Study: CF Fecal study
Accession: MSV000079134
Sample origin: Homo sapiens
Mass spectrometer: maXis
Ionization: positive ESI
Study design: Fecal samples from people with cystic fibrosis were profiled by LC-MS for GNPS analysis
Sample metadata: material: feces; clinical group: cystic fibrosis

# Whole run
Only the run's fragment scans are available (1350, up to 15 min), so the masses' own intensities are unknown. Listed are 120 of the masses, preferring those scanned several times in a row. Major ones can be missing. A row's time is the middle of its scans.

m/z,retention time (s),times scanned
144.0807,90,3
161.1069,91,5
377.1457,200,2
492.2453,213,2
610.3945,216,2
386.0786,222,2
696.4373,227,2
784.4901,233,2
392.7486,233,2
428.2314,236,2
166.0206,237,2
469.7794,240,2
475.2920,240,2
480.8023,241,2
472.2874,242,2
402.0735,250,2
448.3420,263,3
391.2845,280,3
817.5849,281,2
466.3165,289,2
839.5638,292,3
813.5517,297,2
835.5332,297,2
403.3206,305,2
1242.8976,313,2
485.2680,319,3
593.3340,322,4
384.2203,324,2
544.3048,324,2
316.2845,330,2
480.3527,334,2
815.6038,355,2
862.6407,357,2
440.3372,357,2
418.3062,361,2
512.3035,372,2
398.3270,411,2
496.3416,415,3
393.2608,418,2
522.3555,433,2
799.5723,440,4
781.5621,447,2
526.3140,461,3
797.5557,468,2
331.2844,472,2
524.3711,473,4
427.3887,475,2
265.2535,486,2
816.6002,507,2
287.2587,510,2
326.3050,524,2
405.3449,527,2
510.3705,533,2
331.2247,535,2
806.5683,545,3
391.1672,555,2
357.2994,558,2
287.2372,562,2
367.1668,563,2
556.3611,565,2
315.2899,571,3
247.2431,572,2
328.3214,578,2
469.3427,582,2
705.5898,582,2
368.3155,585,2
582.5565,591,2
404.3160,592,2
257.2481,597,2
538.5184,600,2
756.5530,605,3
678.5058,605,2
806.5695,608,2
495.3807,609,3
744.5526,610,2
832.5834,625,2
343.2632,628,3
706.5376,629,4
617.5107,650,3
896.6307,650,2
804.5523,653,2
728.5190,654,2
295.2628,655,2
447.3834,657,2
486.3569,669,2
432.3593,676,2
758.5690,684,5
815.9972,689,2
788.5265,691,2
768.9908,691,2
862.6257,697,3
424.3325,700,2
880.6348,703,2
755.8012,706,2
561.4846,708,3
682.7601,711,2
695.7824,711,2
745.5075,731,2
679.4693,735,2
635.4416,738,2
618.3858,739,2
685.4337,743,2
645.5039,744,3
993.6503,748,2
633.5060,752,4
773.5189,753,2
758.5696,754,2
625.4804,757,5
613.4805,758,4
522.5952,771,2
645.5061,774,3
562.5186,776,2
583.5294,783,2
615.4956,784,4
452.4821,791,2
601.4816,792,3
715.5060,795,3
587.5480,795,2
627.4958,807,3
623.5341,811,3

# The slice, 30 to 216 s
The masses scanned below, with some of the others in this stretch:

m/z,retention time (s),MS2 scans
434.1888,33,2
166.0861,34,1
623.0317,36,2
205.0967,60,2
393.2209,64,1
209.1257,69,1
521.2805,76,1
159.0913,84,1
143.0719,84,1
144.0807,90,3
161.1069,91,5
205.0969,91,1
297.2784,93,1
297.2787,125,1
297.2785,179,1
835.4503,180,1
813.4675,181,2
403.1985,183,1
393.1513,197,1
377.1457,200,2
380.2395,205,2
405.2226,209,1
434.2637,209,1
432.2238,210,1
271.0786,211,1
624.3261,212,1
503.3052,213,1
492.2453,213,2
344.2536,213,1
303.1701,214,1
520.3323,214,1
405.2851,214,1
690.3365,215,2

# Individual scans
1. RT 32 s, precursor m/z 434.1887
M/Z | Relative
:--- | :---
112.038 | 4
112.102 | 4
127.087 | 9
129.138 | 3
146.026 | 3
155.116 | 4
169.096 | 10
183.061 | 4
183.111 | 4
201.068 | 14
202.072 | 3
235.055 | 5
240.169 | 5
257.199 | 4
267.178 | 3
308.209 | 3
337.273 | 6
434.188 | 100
Fragments with one fitting formula: 129.138 C7H17N2+, 127.087 C6H11N2O+.

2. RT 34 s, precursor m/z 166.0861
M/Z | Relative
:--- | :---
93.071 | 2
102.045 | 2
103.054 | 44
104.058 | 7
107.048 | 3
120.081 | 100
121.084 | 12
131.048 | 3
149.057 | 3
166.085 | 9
Neutral formula C9H11NO2 ([M+H]+); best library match Phenylalanine, SMILES NC(Cc1ccccc1)C(=O)O. Class: Organic acids and derivatives > Carboxylic acids and derivatives.
Assigned peaks: 103.054 C8H7+ | 107.048 C7H7O+ | 120.081 C8H10N+ | 131.048 C9H7O+ | 166.085 C9H12NO2+ (precursor)

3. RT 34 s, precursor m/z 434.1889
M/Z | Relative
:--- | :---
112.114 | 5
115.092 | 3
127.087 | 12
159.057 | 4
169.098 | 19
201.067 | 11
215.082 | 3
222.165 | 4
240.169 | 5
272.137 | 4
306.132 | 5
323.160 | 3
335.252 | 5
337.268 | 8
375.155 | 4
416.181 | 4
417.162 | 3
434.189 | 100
Ion formula probably C17H32N5O4S2+.

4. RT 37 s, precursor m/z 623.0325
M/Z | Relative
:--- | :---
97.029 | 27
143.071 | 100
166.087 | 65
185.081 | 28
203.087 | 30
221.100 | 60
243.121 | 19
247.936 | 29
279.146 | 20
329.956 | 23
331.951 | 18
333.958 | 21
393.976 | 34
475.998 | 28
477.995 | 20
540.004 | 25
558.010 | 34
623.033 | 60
Fragments with one fitting formula: 166.087 C9H12NO2+, 143.071 C7H11O3+.

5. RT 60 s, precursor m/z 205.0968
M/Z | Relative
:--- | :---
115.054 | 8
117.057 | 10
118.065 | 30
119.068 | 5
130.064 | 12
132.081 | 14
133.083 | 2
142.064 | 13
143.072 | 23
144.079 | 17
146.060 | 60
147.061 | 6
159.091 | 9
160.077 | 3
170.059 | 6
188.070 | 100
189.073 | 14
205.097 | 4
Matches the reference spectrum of Tryptophan. Formula C11H12N2O2, ion [M+H]+, structure NC(Cc1c[nH]c2ccccc12)C(=O)O. Class: Organoheterocyclic compounds > Indoles and derivatives.
Assigned peaks: 115.054 C9H7+ | 118.065 C8H8N+ from *c1c[nH]c2ccccc12 | 130.064 C9H8N+ indolylmethyl (quinolinium) | 132.081 C9H10N+ from *Cc1c[nH]c2ccccc12 | 143.072 C10H9N+• | 146.060 C9H8NO+ | 159.091 C10H11N2+ tryptophan immonium | 170.059 C11H8NO+ | 188.070 C11H10NO2+ | 205.097 C11H13N2O2+ (precursor)

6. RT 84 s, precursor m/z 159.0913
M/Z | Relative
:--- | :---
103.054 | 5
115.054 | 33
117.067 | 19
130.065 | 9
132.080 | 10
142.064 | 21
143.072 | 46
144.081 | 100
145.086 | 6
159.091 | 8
Ion C10H11N2+, likely [M+H]+ of C10H10N2; structure open.

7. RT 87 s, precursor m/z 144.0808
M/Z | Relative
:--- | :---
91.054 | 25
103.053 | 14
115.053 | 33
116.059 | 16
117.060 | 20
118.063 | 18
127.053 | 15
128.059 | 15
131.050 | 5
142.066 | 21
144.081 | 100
Ion formula C10H10N+; adduct and structure open. Another ion of the same compound would help confirm this.

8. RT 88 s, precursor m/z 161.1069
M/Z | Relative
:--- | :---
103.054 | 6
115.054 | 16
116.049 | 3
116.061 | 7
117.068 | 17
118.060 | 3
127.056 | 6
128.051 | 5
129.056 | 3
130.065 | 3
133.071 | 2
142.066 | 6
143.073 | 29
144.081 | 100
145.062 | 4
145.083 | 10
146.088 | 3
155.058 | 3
[M+H]+ of C10H12N2, probably Tryptamine, NCCc1c[nH]c2ccccc12. Class: Indoles and derivatives.
Assigned peaks: 103.054 C8H7+ | 115.054 C9H7+ | 143.073 C10H9N+• | 144.081 C10H10N+
Ranked candidates for C10H12N2 [M+H]+: Tryptamine, NCCc1c[nH]c2ccccc12, p=83% | none of these, p=17%

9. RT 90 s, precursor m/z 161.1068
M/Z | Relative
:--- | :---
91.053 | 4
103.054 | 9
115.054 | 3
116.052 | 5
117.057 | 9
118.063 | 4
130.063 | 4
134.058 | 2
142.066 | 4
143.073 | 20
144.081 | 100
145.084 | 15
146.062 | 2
[M+H]+ of C10H12N2, probably Tryptamine, NCCc1c[nH]c2ccccc12. Class: Indoles and derivatives.
Assigned peaks: 103.054 C8H7+ | 143.073 C10H9N+• | 144.081 C10H10N+
Ranked candidates for C10H12N2 [M+H]+: Tryptamine, NCCc1c[nH]c2ccccc12, p=80% | none of these, p=20%

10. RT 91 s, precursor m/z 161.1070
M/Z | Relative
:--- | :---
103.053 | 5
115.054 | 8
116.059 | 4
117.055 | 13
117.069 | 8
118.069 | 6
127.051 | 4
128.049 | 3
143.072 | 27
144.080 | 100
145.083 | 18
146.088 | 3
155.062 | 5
[M+H]+ of C10H12N2, probably Tryptamine, NCCc1c[nH]c2ccccc12.
Assigned peaks: 115.054 C9H7+ | 117.069 C9H9+ | 143.072 C10H9N+• | 144.080 C10H10N+
Ranked candidates for C10H12N2 [M+H]+: Tryptamine, NCCc1c[nH]c2ccccc12, p=83% | none of these, p=17%

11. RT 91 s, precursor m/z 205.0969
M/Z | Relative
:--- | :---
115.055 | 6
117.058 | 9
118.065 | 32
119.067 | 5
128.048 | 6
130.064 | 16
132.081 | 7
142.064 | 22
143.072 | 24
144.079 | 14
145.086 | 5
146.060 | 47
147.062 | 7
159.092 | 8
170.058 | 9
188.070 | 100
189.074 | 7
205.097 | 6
Putatively Tryptophan (C11H12N2O2, [M+H]+): NC(Cc1c[nH]c2ccccc12)C(=O)O. Belongs to Organoheterocyclic compounds > Indoles and derivatives.
Assigned peaks: 115.055 C9H7+ | 118.065 C8H8N+ from *c1c[nH]c2ccccc12 | 132.081 C9H10N+ from *Cc1c[nH]c2ccccc12 | 142.064 C10H8N+ | 143.072 C10H9N+• | 146.060 C9H8NO+ | 159.092 C10H11N2+ tryptophan immonium | 188.070 C11H10NO2+ | 205.097 C11H13N2O2+ (precursor)

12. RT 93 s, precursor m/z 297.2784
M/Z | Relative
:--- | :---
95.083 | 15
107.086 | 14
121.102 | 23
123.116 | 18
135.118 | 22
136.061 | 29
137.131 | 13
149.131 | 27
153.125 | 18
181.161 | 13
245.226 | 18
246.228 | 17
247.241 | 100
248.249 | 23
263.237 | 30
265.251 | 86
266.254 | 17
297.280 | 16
Tentatively the lipid FA 18:1 methyl ester (C19H36O2, [M+H]+).
Assigned peaks: 107.086 C8H11+ | 121.102 C9H13+ | 123.116 C9H15+ | 135.118 C10H15+ | 245.226 C18H29+ | 247.241 C18H31+ | 263.237 C18H31O+ | 265.251 C18H33O+ | 297.280 C19H37O2+ (precursor)

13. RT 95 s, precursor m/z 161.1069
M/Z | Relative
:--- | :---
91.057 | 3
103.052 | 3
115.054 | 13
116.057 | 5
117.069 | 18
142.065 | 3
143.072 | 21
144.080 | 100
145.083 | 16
[M+H]+ of C10H12N2, probably Tryptamine, NCCc1c[nH]c2ccccc12.
Assigned peaks: 115.054 C9H7+ | 117.069 C9H9+ | 143.072 C10H9N+• | 144.080 C10H10N+
Ranked candidates for C10H12N2 [M+H]+: Tryptamine, NCCc1c[nH]c2ccccc12, p=83% | none of these, p=17%

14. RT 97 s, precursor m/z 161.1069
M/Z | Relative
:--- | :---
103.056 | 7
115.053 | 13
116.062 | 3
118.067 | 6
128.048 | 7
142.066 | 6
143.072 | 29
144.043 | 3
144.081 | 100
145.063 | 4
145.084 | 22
[M+H]+ of C10H12N2, probably Tryptamine, NCCc1c[nH]c2ccccc12. Class: Indoles and derivatives.
Assigned peaks: 115.053 C9H7+ | 143.072 C10H9N+• | 144.081 C10H10N+
Ranked candidates for C10H12N2 [M+H]+: Tryptamine, NCCc1c[nH]c2ccccc12, p=82% | none of these, p=18%

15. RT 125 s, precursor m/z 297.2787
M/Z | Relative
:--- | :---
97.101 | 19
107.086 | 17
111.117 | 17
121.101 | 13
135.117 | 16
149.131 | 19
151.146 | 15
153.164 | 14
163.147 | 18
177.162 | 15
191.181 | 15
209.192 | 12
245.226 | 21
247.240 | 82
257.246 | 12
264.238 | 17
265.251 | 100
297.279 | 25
Tentatively the lipid FA 18:1 methyl ester (C19H36O2, [M+H]+).
Assigned peaks: 97.101 C7H13+ | 107.086 C8H11+ | 111.117 C8H15+ | 121.101 C9H13+ | 135.117 C10H15+ | 149.131 C11H17+ | 153.164 C11H21+ | 163.147 C12H19+ | 245.226 C18H29+ | 247.240 C18H31+ | 257.246 C16H33O2+ | 265.251 C18H33O+ | 297.279 C19H37O2+ (precursor)

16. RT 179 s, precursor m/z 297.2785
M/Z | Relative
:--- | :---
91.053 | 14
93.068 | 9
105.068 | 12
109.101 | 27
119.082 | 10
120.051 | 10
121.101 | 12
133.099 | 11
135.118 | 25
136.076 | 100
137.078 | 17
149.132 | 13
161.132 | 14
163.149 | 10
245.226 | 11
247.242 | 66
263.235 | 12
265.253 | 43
Ion formula C19H37O2+; adduct and structure open.
Assigned peaks: 91.053 C7H7+ | 109.101 C8H13+ | 121.101 C9H13+ | 149.132 C11H17+ | 161.132 C12H17+ | 163.149 C12H19+ | 245.226 C18H29+ | 247.242 C18H31+ | 263.235 C18H31O+ | 265.253 C18H33O+

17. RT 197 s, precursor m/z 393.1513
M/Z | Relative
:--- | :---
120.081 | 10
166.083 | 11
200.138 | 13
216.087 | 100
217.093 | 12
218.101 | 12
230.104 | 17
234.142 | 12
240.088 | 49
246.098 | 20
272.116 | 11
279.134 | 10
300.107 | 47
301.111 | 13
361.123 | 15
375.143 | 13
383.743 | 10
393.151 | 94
Tentatively COC(=O)NC(C(=O)OC)C(O)Cc1c(C)nc2n(C)c3nc[nH]c3c(=O)n12 (C16H20N6O6, [M+H]+).
Assigned peaks: 120.081 C8H10N+ | 230.104 C11H12N5O+ | 240.088 C12H10N5O+ | 246.098 C11H12N5O2+ | 300.107 C14H14N5O3+ | 375.143 C16H19N6O5+ | 393.151 C16H21N6O6+ (precursor)
Ranked candidates for C16H20N6O6 [M+H]+: COC(=O)NC(C(=O)OC)C(O)Cc1c(C)nc2n(C)c3nc[nH]c3c(=O)n12, p=61% | COC(=O)NC(CC(O)c1c(C)nc2n(C)c3nc[nH]c3c(=O)n12)C(=O)OC (in silico), p=3% | none of these, p=36%

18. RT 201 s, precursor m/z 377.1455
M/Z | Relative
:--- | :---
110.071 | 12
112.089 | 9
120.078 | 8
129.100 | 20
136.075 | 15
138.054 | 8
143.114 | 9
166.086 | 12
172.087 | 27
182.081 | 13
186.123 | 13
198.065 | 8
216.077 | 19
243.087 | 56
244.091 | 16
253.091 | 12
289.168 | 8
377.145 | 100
Tentatively Riboflavin, Cc1cc2nc3c(=O)[nH]c(=O)nc-3n(CC(O)C(O)C(O)CO)c2cc1C (C17H20N4O6, [M+H]+). Class: Pteridines and derivatives.
Assigned peaks: 110.071 C5H8N3+ | 136.075 C8H10NO+ | 138.054 C5H6N4O+• | 166.086 C9H12NO2+ | 172.087 C10H10N3+ | 182.081 C9H12NO3+ | 186.123 C8H16N3O2+ | 198.065 C11H8N3O+ | 216.077 C11H10N3O2+ | 377.145 C17H21N4O6+ (precursor)
Ranked candidates for C17H20N4O6 [M+H]+: Riboflavin, Cc1cc2nc3c(=O)[nH]c(=O)nc-3n(CC(O)C(O)C(O)CO)c2cc1C, p=58% | Cc1ccc2c(nc3c(=O)[nH]c(=O)nc-3n2CC(O)C(O)C(O)CO)c1C, p=9% | Cc1cc2nc3c(=O)n(O)c(=O)nc-3n(CC(O)C(O)CCO)c2cc1C (in silico), p=3% | none of these, p=30%

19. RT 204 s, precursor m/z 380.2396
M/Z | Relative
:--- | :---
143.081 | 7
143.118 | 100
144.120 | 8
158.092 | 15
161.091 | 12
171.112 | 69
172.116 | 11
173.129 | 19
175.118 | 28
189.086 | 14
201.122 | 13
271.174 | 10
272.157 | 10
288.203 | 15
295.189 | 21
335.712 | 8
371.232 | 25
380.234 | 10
Fragments with one fitting formula: 158.092 C6H12N3O2+, 143.081 C6H11N2O2+.

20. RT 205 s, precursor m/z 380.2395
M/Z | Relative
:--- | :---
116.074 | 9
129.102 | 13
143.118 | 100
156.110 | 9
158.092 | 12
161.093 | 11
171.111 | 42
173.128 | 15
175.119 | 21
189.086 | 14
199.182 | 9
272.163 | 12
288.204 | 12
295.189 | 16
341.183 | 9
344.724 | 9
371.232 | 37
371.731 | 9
Fragments with one fitting formula: 158.092 C6H12N3O2+, 143.118 C7H15N2O+.

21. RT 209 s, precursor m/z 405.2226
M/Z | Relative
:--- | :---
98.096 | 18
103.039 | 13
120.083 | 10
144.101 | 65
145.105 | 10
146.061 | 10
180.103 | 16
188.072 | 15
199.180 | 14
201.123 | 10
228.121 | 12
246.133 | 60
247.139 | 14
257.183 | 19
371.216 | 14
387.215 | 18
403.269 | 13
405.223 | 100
Fragments with one fitting formula: 103.039 C4H7O3+, 98.096 C6H12N+.

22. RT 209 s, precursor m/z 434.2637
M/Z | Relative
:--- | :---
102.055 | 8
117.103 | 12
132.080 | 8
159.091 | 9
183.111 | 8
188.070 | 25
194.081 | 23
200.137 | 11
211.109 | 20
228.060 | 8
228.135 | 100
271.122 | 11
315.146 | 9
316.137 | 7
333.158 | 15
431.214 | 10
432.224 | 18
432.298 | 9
Fragments with one fitting formula: 159.091 C10H11N2+, 102.055 C4H8NO2+.

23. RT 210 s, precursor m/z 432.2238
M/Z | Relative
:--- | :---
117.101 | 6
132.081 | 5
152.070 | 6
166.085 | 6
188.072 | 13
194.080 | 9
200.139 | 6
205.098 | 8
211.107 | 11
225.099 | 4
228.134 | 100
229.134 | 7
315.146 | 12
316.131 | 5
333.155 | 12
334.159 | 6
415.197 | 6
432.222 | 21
Likely CC(C)C(N)C(=O)NC(CCC(N)=O)C(=O)NC(Cc1c[nH]c2ccccc12)C(=O)O or a close isomer (C21H29N5O5, [M+H]+). Class: Polypeptides.
Assigned peaks: 117.101 C5H13N2O+ | 132.081 C9H10N+ | 152.070 C8H10NO2+ | 166.085 C9H12NO2+ | 194.080 C10H12NO3+ | 200.139 C9H18N3O2+ | 211.107 C10H15N2O3+ | 228.134 C10H18N3O3+ | 229.134 C14H17N2O+ | 315.146 C16H19N4O3+ | 333.155 C16H21N4O4+ | 415.197 C21H27N4O5+ | 432.222 C21H30N5O5+ (precursor)

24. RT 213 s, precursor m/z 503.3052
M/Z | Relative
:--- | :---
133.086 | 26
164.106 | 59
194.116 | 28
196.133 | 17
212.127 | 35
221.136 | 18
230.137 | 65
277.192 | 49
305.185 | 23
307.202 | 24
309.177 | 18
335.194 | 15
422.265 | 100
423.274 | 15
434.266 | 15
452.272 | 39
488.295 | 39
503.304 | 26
Fragments with one fitting formula: 133.086 C6H13O3+.

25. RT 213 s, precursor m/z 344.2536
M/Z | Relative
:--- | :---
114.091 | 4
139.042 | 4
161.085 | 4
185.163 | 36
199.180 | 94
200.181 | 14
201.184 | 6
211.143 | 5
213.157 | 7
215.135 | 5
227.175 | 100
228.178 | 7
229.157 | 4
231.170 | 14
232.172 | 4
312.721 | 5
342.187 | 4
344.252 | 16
Ion C17H34N3O4+, likely [M+H]+ of C17H33N3O4; structure open.
Assigned peaks: 199.180 C11H23N2O+ | 211.143 C11H19N2O2+ | 227.175 C12H23N2O2+ | 231.170 C11H23N2O3+ | 344.252 C17H34N3O4+ (precursor)
Ranked candidates for C17H33N3O4 [M+H]+: Leu-Leu-Val, CC(C)CC(N)C(=O)NC(CC(C)C)C(=O)NC(C(=O)O)C(C)C, p=5% | Ile-Ile-Val, CCC(C)C(N)C(=O)NC(C(=O)NC(C(=O)O)C(C)C)C(C)CC, p=5% | Ile-Leu-Val, CCC(C)C(N)C(=O)NC(CC(C)C)C(=O)NC(C(=O)O)C(C)C, p=4% | Leu-Ile-Val, CCC(C)C(NC(=O)C(N)CC(C)C)C(=O)NC(C(=O)O)C(C)C, p=3% | none of these, p=83%

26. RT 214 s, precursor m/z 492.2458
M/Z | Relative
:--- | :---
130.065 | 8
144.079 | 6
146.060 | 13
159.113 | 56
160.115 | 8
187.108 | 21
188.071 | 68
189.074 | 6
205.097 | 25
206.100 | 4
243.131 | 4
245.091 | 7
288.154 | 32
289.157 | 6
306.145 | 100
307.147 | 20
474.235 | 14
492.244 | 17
Ion C23H34N5O7+, likely [M+H]+ of C23H33N5O7; structure open.
Assigned peaks: 130.065 C9H8N+ | 146.060 C9H8NO+ | 159.113 C7H15N2O2+ | 187.108 C8H15N2O3+ | 188.071 C11H10NO2+ | 205.097 C11H13N2O2+ | 245.091 C13H13N2O3+ | 288.154 C12H22N3O5+ | 306.145 C15H20N3O4+ | 474.235 C23H32N5O6+ | 492.244 C23H34N5O7+ (precursor)
Ranked candidates for C23H33N5O7 [M+H]+: CC(C)C(NC(=O)C(N)CO)C(=O)NC(C(=O)NC(Cc1c[nH]c2ccccc12)C(=O)O)C(C)O (in silico), p=18% | none of these, p=82%

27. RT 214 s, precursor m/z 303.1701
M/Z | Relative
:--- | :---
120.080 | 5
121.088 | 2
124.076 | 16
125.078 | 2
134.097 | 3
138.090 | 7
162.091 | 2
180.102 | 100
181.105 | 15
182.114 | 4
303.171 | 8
Ion formula probably C17H23N2O3+.
Assigned peaks: 120.080 C8H10N+ | 124.076 C7H10NO+ | 138.090 C8H12NO+ | 180.102 C10H14NO2+ | 303.171 C17H23N2O3+ (precursor)

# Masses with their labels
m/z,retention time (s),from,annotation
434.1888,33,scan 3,tentatively C17H32N5O4S2+
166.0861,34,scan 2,"putatively Phenylalanine, C9H11NO2 [M+H]+"
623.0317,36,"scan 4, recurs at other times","unlabelled (perhaps background, or a peak's tail)"
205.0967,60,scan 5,"putatively Tryptophan, C11H12N2O2 [M+H]+"
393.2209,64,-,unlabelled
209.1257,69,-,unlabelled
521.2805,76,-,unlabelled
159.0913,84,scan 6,probably C10H10N2 [M+H]+
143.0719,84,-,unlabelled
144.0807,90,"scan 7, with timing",probably [M+H-NH3]+ of the molecule that gives 161.1069 (likely Tryptamine)
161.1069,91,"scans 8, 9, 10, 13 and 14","likely Tryptamine, C10H12N2 [M+H]+"
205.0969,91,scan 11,"putatively Tryptophan, C11H12N2O2 [M+H]+"
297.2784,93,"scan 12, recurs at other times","tentatively FA 18:1 methyl ester, C19H36O2 [M+H]+ (perhaps background, or a peak's tail)"
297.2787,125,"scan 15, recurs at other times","tentatively FA 18:1 methyl ester, C19H36O2 [M+H]+ (perhaps background, or a peak's tail)"
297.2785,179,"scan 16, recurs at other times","C19H37O2+ (perhaps background, or a peak's tail)"
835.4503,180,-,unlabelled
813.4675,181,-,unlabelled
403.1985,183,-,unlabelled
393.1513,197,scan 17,"tentatively COC(=O)NC(C(=O)OC)C(O)Cc1c(C)nc2n(C)c3nc[nH]c3c(=O)n12, C16H20N6O6 [M+H]+"
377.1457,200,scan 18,"tentatively Riboflavin, C17H20N4O6 [M+H]+"
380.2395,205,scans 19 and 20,unlabelled
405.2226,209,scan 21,unlabelled
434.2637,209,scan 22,unlabelled
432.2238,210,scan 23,"likely CC(C)C(N)C(=O)NC(CCC(N)=O)C(=O)NC(Cc1c[nH]c2ccccc12)C(=O)O or an isomer, C21H29N5O5 [M+H]+"
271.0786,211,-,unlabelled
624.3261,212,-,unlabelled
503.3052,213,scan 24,unlabelled
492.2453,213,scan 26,probably C23H33N5O7 [M+H]+
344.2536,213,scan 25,probably C17H33N3O4 [M+H]+
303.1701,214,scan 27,tentatively C17H23N2O3+
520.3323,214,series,"likely a PEG-type polymer or detergent, in a series 44.026 Da apart in neutral mass"
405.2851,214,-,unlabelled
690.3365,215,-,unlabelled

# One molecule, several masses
- At 91 s, 2 masses probably come from one molecule, likely Tryptamine (C10H12N2): 161.1069 [M+H]+ and 144.0807 [M+H-NH3]+.